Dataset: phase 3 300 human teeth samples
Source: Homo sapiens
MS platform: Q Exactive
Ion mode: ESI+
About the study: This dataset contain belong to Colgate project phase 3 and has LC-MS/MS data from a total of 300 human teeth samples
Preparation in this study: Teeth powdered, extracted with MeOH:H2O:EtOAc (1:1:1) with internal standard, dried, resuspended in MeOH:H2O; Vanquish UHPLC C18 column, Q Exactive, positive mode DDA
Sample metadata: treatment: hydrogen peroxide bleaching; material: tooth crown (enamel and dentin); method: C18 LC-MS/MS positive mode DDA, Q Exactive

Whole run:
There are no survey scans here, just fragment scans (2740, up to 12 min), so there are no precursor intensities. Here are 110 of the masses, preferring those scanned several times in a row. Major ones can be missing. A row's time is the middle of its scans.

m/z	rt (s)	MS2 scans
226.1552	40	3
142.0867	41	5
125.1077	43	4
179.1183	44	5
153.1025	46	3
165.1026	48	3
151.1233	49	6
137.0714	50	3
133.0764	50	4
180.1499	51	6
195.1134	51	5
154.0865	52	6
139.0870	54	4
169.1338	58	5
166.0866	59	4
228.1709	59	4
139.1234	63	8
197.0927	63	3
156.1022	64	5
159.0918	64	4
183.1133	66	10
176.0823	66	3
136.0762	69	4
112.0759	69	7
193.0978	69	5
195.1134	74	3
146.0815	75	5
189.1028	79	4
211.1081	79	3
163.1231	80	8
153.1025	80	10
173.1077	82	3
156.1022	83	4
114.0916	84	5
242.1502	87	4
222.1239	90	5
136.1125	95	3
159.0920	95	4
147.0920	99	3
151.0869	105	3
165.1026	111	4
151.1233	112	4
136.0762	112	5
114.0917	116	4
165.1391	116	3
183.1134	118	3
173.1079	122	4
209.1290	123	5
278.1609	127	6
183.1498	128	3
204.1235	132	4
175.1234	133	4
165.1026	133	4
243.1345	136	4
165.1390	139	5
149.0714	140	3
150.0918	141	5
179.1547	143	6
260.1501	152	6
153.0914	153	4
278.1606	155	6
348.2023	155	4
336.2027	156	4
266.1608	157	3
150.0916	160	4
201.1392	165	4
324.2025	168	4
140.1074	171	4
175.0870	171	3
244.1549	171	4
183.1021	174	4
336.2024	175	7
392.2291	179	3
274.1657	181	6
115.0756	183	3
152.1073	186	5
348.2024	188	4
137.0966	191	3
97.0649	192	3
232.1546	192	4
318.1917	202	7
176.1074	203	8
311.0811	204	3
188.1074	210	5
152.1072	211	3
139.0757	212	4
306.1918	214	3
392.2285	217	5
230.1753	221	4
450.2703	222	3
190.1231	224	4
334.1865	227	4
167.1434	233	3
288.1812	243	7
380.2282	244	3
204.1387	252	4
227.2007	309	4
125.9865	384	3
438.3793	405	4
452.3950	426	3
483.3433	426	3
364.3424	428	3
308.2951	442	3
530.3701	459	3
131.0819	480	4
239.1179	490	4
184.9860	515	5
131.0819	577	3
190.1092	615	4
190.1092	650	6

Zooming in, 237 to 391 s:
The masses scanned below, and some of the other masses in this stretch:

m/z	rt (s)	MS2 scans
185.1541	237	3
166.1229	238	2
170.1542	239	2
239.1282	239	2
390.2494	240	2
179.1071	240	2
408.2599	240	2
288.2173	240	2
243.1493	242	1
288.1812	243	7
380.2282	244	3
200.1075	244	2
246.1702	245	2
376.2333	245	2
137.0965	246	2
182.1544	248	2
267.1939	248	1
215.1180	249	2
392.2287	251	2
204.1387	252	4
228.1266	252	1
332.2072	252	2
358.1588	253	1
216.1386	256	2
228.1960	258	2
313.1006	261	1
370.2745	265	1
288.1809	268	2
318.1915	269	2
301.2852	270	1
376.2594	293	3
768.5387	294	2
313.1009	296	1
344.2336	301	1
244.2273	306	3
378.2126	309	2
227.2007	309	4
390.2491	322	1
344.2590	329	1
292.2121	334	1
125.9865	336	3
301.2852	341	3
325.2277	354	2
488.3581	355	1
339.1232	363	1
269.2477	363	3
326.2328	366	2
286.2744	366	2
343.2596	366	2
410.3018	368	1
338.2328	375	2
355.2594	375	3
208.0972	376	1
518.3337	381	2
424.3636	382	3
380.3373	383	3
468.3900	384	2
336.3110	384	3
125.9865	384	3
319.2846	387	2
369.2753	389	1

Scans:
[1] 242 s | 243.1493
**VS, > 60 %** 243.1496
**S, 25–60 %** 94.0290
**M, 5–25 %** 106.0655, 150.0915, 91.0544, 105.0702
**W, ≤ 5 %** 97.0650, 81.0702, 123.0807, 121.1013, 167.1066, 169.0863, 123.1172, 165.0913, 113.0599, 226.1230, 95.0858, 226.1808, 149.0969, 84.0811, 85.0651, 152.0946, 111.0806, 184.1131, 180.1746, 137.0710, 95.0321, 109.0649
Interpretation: Ion C15H19N2O+, likely [M+H]+ of C15H18N2O; structure open.
Fragment ions:
  243.1496 C15H19N2O+ (precursor)
  226.1230 C15H16NO+ (NH3 lost)
  184.1131 C13H14N+ (C2H5NO lost)
  150.0915 C9H12NO+ (C6H7N lost)
  149.0969 C10H13O+ (C5H6N2 lost)
  137.0710 C7H9N2O+
  123.1172 C9H15+
  123.0807 C8H11O+
  121.1013 C9H13+
  111.0806 C7H11O+
  109.0649 C7H9O+
  106.0655 C7H8N+
  105.0702 C8H9+
  97.0650 C6H9O+
  95.0858 C7H11+
  94.0290 C5H4NO+
  91.0544 C7H7+
  85.0651 C5H9O+
  84.0811 C5H10N+
  81.0702 C6H9+

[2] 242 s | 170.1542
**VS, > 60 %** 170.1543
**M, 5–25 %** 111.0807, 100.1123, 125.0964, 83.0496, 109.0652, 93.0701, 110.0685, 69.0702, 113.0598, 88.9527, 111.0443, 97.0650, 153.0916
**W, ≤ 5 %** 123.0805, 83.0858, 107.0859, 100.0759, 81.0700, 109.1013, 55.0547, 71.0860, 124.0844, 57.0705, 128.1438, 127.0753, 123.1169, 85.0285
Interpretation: Ion C10H20NO+, likely [M+H]+ of C10H19NO; structure open.
Fragment ions:
  170.1543 C10H20NO+ (precursor)
  128.1438 C8H18N+ (C2H2O lost)
  125.0964 C8H13O+ (C2H7N lost)
  123.1169 C9H15+ (CH5NO lost)
  111.0807 C7H11O+ (C3H9N lost)
  109.1013 C8H13+ (C2H7NO lost)
  107.0859 C8H11+
  100.1123 C6H14N+ (C4H6O lost)
  100.0759 C5H10NO+ (C5H10 lost)
  97.0650 C6H9O+ (C4H11N lost)
  93.0701 C7H9+
  83.0858 C6H11+ (C4H9NO lost)
  83.0496 C5H7O+ (C5H13N lost)
  81.0700 C6H9+ (C4H11NO lost)
  71.0860 C5H11+ (C5H9NO lost)
  69.0702 C5H9+
  57.0705 C4H9+
  55.0547 C4H7+

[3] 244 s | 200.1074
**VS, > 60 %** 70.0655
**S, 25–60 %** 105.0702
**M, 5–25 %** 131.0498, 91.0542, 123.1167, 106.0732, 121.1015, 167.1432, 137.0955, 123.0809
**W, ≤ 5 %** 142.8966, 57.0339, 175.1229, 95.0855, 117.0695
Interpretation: Ion C13H14NO+, likely [M+H]+ of C13H13NO; structure open. This scan alone may not settle the call.
Fragment ions:
  131.0498 C9H7O+ (C4H7N lost)
  123.0809 C8H11O+ (C5H3N lost)
  117.0695 C9H9+ (C4H5NO lost)
  105.0702 C8H9+ (C5H5NO lost)
  95.0855 C7H11+
  91.0542 C7H7+
  70.0655 C4H8N+
  57.0339 C3H5O+

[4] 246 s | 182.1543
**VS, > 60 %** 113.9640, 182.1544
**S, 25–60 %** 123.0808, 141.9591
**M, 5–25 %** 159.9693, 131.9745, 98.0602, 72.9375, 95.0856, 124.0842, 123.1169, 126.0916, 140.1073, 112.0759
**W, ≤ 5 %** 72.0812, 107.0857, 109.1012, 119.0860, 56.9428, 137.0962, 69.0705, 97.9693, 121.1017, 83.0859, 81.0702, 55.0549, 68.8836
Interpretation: Ion formula probably C11H20NO+. Some main peaks are unassigned, so the spectrum may be mixed.

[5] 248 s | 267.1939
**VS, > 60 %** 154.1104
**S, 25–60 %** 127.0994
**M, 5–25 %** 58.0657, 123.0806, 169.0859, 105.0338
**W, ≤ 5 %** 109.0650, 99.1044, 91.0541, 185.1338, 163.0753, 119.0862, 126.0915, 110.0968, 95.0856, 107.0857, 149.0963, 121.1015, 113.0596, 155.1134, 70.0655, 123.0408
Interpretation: Low-mass fragments fit 123.0806 C8H11O+, 58.0657 C3H8N+.

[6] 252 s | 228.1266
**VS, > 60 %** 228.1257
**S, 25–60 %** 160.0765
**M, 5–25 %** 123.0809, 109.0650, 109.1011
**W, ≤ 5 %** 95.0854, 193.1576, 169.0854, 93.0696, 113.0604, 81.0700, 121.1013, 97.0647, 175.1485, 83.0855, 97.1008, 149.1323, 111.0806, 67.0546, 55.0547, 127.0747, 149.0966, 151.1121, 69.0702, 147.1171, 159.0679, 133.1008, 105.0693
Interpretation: Low-mass fragments fit 121.1013 C9H13+, 109.1011 C8H13+, 95.0854 C7H11+, 93.0696 C7H9+, 83.0855 C6H11+, 81.0700 C6H9+. Formula candidates: C11H19ClN3+, score 0.12.

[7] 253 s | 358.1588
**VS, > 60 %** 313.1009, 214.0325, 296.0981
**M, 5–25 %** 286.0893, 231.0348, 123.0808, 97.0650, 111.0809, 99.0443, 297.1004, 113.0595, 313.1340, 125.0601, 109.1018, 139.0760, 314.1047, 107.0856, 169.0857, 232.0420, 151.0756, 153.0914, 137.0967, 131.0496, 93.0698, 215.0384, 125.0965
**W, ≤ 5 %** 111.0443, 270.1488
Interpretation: Losses from the precursor: C2H7N to 313.1009. Formula candidates: C19H24N3O2S+, score 0.77. If right, neutral C19H23N3O2S, [M+H]+. If C19H24N3O2S+: assigned ions: 313.1009 C17H17N2O2S+, 270.1488 C17H20NO2+, 214.0325 C12H8NOS+, 153.0914 C9H13O2+, 151.0756 C9H11O2+, 139.0760 C8H11O2+, 137.0967 C9H13O+, 131.0496 C9H7O+, 125.0965 C8H13O+, 125.0601 C7H9O2+, 123.0808 C8H11O+, 113.0595 C6H9O2+, 111.0809 C7H11O+, 111.0443 C6H7O2+, 109.1018 C8H13+, 107.0856 C8H11+, 99.0443 C5H7O2+, 97.0650 C6H9O+, 93.0698 C7H9+.

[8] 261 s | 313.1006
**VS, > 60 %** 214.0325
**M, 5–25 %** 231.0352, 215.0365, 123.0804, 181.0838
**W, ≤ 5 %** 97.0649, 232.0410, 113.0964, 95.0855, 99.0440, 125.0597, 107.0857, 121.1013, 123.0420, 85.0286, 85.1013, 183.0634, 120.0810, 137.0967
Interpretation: Low-mass fragments fit 123.0804 C8H11O+. Formula candidates: C17H17N2O2S+, score 0.33.

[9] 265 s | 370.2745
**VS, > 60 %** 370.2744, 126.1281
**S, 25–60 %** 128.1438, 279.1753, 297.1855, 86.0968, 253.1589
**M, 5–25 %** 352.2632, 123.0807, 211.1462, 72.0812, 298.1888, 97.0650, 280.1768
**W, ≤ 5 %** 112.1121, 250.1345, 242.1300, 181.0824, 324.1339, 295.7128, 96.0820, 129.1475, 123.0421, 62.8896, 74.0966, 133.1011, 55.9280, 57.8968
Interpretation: Ion formula probably C24H36NO2+.
Fragment ions:
  370.2744 C24H36NO2+ (precursor)
  297.1855 C20H25O2+ (C4H11N lost)
  253.1589 C18H21O+
  133.1011 C10H13+
  128.1438 C8H18N+
  126.1281 C8H16N+
  123.0807 C8H11O+
  112.1121 C7H14N+
  97.0650 C6H9O+
  86.0968 C5H12N+
  74.0966 C4H12N+
  72.0812 C4H10N+

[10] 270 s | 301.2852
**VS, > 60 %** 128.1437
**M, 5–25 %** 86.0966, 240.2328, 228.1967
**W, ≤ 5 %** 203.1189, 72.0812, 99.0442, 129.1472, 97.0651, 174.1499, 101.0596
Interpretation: Ion formula probably C17H37N2O2+.
Fragment ions:
  240.2328 C15H30NO+ (C2H7NO lost)
  228.1967 C13H26NO2+ (C4H11N lost)
  128.1437 C8H18N+
  86.0966 C5H12N+
  72.0812 C4H10N+

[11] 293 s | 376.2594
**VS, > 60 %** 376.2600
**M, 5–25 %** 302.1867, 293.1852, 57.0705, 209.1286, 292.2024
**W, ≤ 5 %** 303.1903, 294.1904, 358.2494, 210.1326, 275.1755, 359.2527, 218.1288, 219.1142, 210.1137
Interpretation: [M+H]+ of C21H33N3O3, probably CC(C)(C)C(=O)Nc1cc(NC(=O)C(C)(C)C)cc(NC(=O)C(C)(C)C)c1. Class: Benzene and substituted derivatives.
Possible structures for C21H33N3O3 [M+H]+ (probability):
  CC(C)(C)C(=O)Nc1cc(NC(=O)C(C)(C)C)cc(NC(=O)C(C)(C)C)c1: 76%
  not listed: 24%
Fragment ions:
  376.2600 C21H34N3O3+ (precursor)
  358.2494 C21H32N3O2+ (H2O lost)
  302.1867 C17H24N3O2+ (C4H10O lost)
  292.2024 C16H26N3O2+ (C5H8O lost)
  275.1755 C16H23N2O2+
  219.1142 C12H15N2O2+
  218.1288 C12H16N3O+
  209.1286 C11H17N2O2+
  57.0705 C4H9+

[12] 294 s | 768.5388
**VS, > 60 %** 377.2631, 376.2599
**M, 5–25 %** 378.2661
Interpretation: Comes out with scan 11, and the two masses fit one molecule, C21H33N3O3, as [M+H]+ there and [2M+NH4]+ here. So this ion is probably C42H70N7O6+.

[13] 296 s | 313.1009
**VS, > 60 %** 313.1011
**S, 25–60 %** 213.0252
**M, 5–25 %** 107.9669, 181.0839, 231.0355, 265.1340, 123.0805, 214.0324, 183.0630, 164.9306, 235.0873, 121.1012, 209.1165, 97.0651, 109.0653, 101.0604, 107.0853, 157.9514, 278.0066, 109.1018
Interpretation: Low-mass fragments fit 121.1012 C9H13+, 109.1018 C8H13+, 109.0653 C7H9O+, 107.0853 C8H11+, 101.0604 C5H9O2+, 97.0651 C6H9O+.

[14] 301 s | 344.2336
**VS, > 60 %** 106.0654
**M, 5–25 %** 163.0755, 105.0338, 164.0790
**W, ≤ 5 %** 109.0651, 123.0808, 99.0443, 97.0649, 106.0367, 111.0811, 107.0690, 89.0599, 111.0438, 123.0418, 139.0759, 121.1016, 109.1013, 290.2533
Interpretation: Ion formula probably C20H30N3O2+.
Fragment ions:
  163.0755 C10H11O2+
  106.0654 C7H8N+
  105.0338 C7H5O+

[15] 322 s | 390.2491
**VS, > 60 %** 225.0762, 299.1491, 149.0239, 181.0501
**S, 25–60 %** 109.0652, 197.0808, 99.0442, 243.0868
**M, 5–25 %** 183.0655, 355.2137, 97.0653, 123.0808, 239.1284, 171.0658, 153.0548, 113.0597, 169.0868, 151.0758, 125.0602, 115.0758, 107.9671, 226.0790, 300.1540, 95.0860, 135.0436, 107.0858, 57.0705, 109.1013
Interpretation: Ion formula probably C19H36NO7+. This scan alone may not settle the call.
Fragment ions:
  197.0808 C10H13O4+
  183.0655 C9H11O4+
  181.0501 C9H9O4+
  171.0658 C8H11O4+
  169.0868 C9H13O3+
  153.0548 C8H9O3+
  151.0758 C9H11O2+
  149.0239 C8H5O3+
  135.0436 C8H7O2+
  125.0602 C7H9O2+
  123.0808 C8H11O+
  115.0758 C6H11O2+
  113.0597 C6H9O2+
  109.1013 C8H13+
  109.0652 C7H9O+
  107.0858 C8H11+
  99.0442 C5H7O2+
  97.0653 C6H9O+
  95.0860 C7H11+
  57.0705 C4H9+

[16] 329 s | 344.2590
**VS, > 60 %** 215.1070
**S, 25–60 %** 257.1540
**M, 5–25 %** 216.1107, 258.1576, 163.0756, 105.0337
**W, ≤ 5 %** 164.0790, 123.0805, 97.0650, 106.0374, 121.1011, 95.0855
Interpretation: Ion formula probably C22H34NO2+.
Fragment ions:
  257.1540 C17H21O2+ (C5H13N lost)
  215.1070 C14H15O2+
  163.0756 C10H11O2+
  105.0337 C7H5O+

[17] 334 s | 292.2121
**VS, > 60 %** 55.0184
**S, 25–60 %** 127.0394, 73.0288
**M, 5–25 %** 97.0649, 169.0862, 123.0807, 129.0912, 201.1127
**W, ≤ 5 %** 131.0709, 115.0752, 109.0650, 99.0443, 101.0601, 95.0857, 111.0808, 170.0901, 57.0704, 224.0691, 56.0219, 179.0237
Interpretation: Ion C14H30NO5+, likely [M+NH4]+ of C14H26O5; structure open.
Fragment ions:
  131.0709 C6H11O3+
  129.0912 C7H13O2+
  127.0394 C6H7O3+
  123.0807 C8H11O+
  115.0752 C6H11O2+
  109.0650 C7H9O+
  97.0649 C6H9O+
  73.0288 C3H5O2+
  55.0184 C3H3O+

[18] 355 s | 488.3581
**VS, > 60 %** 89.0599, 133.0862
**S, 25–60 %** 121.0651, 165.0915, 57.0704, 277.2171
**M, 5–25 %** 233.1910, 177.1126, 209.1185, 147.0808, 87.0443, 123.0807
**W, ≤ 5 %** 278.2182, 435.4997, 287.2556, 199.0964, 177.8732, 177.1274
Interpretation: [M+NH4]+ of C26H46O7, probably CC(C)(C)CC(C)(C)c1ccc(OCCOCCOCCOCCOCCOCCO)cc1. Class: Benzene and substituted derivatives.
Possible structures for C26H46O7 [M+NH4]+ (probability):
  CC(C)(C)CC(C)(C)c1ccc(OCCOCCOCCOCCOCCOCCO)cc1: 77%
  not listed: 23%
Fragment ions:
  233.1910 C16H25O+
  209.1185 C12H17O3+
  199.0964 C10H15O4+
  165.0915 C10H13O2+
  147.0808 C10H11O+
  123.0807 C8H11O+
  121.0651 C8H9O+
  87.0443 C4H7O2+
  57.0704 C4H9+

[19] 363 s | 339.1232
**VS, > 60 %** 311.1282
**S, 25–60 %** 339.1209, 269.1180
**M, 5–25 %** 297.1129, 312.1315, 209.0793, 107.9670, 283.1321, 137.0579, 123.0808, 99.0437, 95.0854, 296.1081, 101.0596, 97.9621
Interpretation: Losses from the precursor: CO to 311.1282, C2H2O to 297.1129. Formula candidates: C20H19O5+, score 0.89. If C20H19O5+: assigned product ions: 311.1282 C19H19O4+, 297.1129 C18H17O4+, 269.1180 C17H17O3+, 123.0808 C8H11O+, 101.0596 C5H9O2+, 99.0437 C5H7O2+, 95.0854 C7H11+.

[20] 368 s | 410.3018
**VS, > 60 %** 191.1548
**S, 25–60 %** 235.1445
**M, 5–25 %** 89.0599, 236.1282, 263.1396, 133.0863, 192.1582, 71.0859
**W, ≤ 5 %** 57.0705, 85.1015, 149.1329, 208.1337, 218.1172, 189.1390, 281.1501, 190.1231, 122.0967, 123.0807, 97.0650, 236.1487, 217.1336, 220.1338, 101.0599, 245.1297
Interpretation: Ion C22H40N3O4+, likely [M+NH4]+ of C22H36N2O4; structure open.
Fragment ions:
  236.1282 C13H18NO3+
  235.1445 C13H19N2O2+
  191.1548 C12H19N2+
  85.1015 C6H13+
  71.0859 C5H11+
  57.0705 C4H9+

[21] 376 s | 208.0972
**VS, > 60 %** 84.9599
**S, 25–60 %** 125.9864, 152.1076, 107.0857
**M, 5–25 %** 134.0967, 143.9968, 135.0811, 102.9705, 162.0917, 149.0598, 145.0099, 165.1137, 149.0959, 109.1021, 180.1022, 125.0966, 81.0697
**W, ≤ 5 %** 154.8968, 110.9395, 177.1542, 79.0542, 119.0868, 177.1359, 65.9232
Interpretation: Ion formula probably C11H14NO3+. Some main peaks are unassigned, so the spectrum may be mixed.

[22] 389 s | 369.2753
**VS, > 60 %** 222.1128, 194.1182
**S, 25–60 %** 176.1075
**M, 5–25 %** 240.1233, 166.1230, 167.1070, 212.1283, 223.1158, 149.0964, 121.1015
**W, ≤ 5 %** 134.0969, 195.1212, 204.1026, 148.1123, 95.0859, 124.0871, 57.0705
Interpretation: Ion C20H37N2O4+, likely [M+NH4]+ of C20H33NO4; structure open.
Fragment ions:
  240.1233 C12H18NO4+
  212.1283 C11H18NO3+
  194.1182 C11H16NO2+
  176.1075 C11H14NO+
  167.1070 C10H15O2+
  166.1230 C10H16NO+
  149.0964 C10H13O+
  134.0969 C9H12N+
  121.1015 C9H13+

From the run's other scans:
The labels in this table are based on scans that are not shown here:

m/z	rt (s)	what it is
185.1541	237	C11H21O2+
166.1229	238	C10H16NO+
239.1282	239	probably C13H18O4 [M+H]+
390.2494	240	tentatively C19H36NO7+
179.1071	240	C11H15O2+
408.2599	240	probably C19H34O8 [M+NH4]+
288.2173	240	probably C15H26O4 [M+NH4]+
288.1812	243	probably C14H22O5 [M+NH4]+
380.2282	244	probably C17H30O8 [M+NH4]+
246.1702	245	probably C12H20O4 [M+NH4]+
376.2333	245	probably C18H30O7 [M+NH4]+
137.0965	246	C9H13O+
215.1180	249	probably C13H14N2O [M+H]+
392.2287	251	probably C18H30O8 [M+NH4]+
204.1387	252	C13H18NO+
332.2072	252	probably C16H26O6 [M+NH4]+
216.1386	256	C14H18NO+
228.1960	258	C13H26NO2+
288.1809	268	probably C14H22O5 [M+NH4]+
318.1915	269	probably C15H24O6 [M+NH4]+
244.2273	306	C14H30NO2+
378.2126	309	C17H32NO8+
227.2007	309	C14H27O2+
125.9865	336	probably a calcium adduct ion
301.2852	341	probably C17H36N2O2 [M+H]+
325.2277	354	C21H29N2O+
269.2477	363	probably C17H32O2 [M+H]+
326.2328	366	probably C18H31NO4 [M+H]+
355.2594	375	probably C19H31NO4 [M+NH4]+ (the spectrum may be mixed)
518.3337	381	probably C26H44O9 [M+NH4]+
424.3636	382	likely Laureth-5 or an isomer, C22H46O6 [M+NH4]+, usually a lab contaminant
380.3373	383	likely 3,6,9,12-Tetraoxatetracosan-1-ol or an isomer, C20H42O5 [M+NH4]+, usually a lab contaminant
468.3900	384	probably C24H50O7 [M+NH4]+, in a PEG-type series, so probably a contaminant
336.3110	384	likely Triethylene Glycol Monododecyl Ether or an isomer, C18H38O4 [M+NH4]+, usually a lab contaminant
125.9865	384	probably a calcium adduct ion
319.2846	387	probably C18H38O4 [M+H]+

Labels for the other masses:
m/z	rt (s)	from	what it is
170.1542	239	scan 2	probably C10H19NO [M+H]+
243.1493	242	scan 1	probably C15H18N2O [M+H]+
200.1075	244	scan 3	probably C13H13NO [M+H]+
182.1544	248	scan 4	tentatively C11H20NO+ (the spectrum may be mixed)
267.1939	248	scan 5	unknown
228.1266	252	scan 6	unknown
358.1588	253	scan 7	unknown
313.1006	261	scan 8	unknown
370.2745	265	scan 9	tentatively C24H36NO2+
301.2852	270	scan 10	tentatively C17H37N2O2+
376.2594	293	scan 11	likely CC(C)(C)C(=O)Nc1cc(NC(=O)C(C)(C)C)cc(NC(=O)C(C)(C)C)c1, C21H33N3O3 [M+H]+, usually a lab contaminant
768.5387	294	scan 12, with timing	probably [2M+NH4]+ of the molecule that gives 376.2594 (C21H33N3O3), usually a lab contaminant
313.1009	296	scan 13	unknown
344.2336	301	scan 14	tentatively C20H30N3O2+
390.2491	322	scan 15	tentatively C19H36NO7+
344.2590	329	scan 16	tentatively C22H34NO2+
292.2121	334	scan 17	probably C14H26O5 [M+NH4]+
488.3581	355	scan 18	likely CC(C)(C)CC(C)(C)c1ccc(OCCOCCOCCOCCOCCOCCO)cc1, C26H46O7 [M+NH4]+, usually a lab contaminant
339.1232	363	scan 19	unknown
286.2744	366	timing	probably [M+NH4]+ of the molecule that gives 269.2477 (C17H32O2)
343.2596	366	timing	probably [M+NH4]+ of the molecule that gives 326.2328 (C18H31NO4)
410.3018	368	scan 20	probably C22H36N2O4 [M+NH4]+
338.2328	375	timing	probably [M+H]+ of the molecule that gives 355.2594 (C19H31NO4)
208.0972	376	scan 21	tentatively C11H14NO3+ (the spectrum may be mixed)
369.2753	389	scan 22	probably C20H33NO4 [M+NH4]+

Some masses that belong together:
- At 293 s, 2 masses probably come from one molecule, likely CC(C)(C)C(=O)Nc1cc(NC(=O)C(C)(C)C)cc(NC(=O)C(C)(C)C)c1 (C21H33N3O3), usually a lab contaminant: 376.2594 [M+H]+ and 768.5387 [2M+NH4]+.
- At 363 s, 2 masses probably come from one molecule, C17H32O2: 269.2477 [M+H]+ and 286.2744 [M+NH4]+.
- At 366 s, 2 masses probably come from one molecule, C18H31NO4: 326.2328 [M+H]+ and 343.2596 [M+NH4]+.
- At 375 s, 2 masses probably come from one molecule, C19H31NO4: 355.2594 [M+NH4]+ and 338.2328 [M+H]+.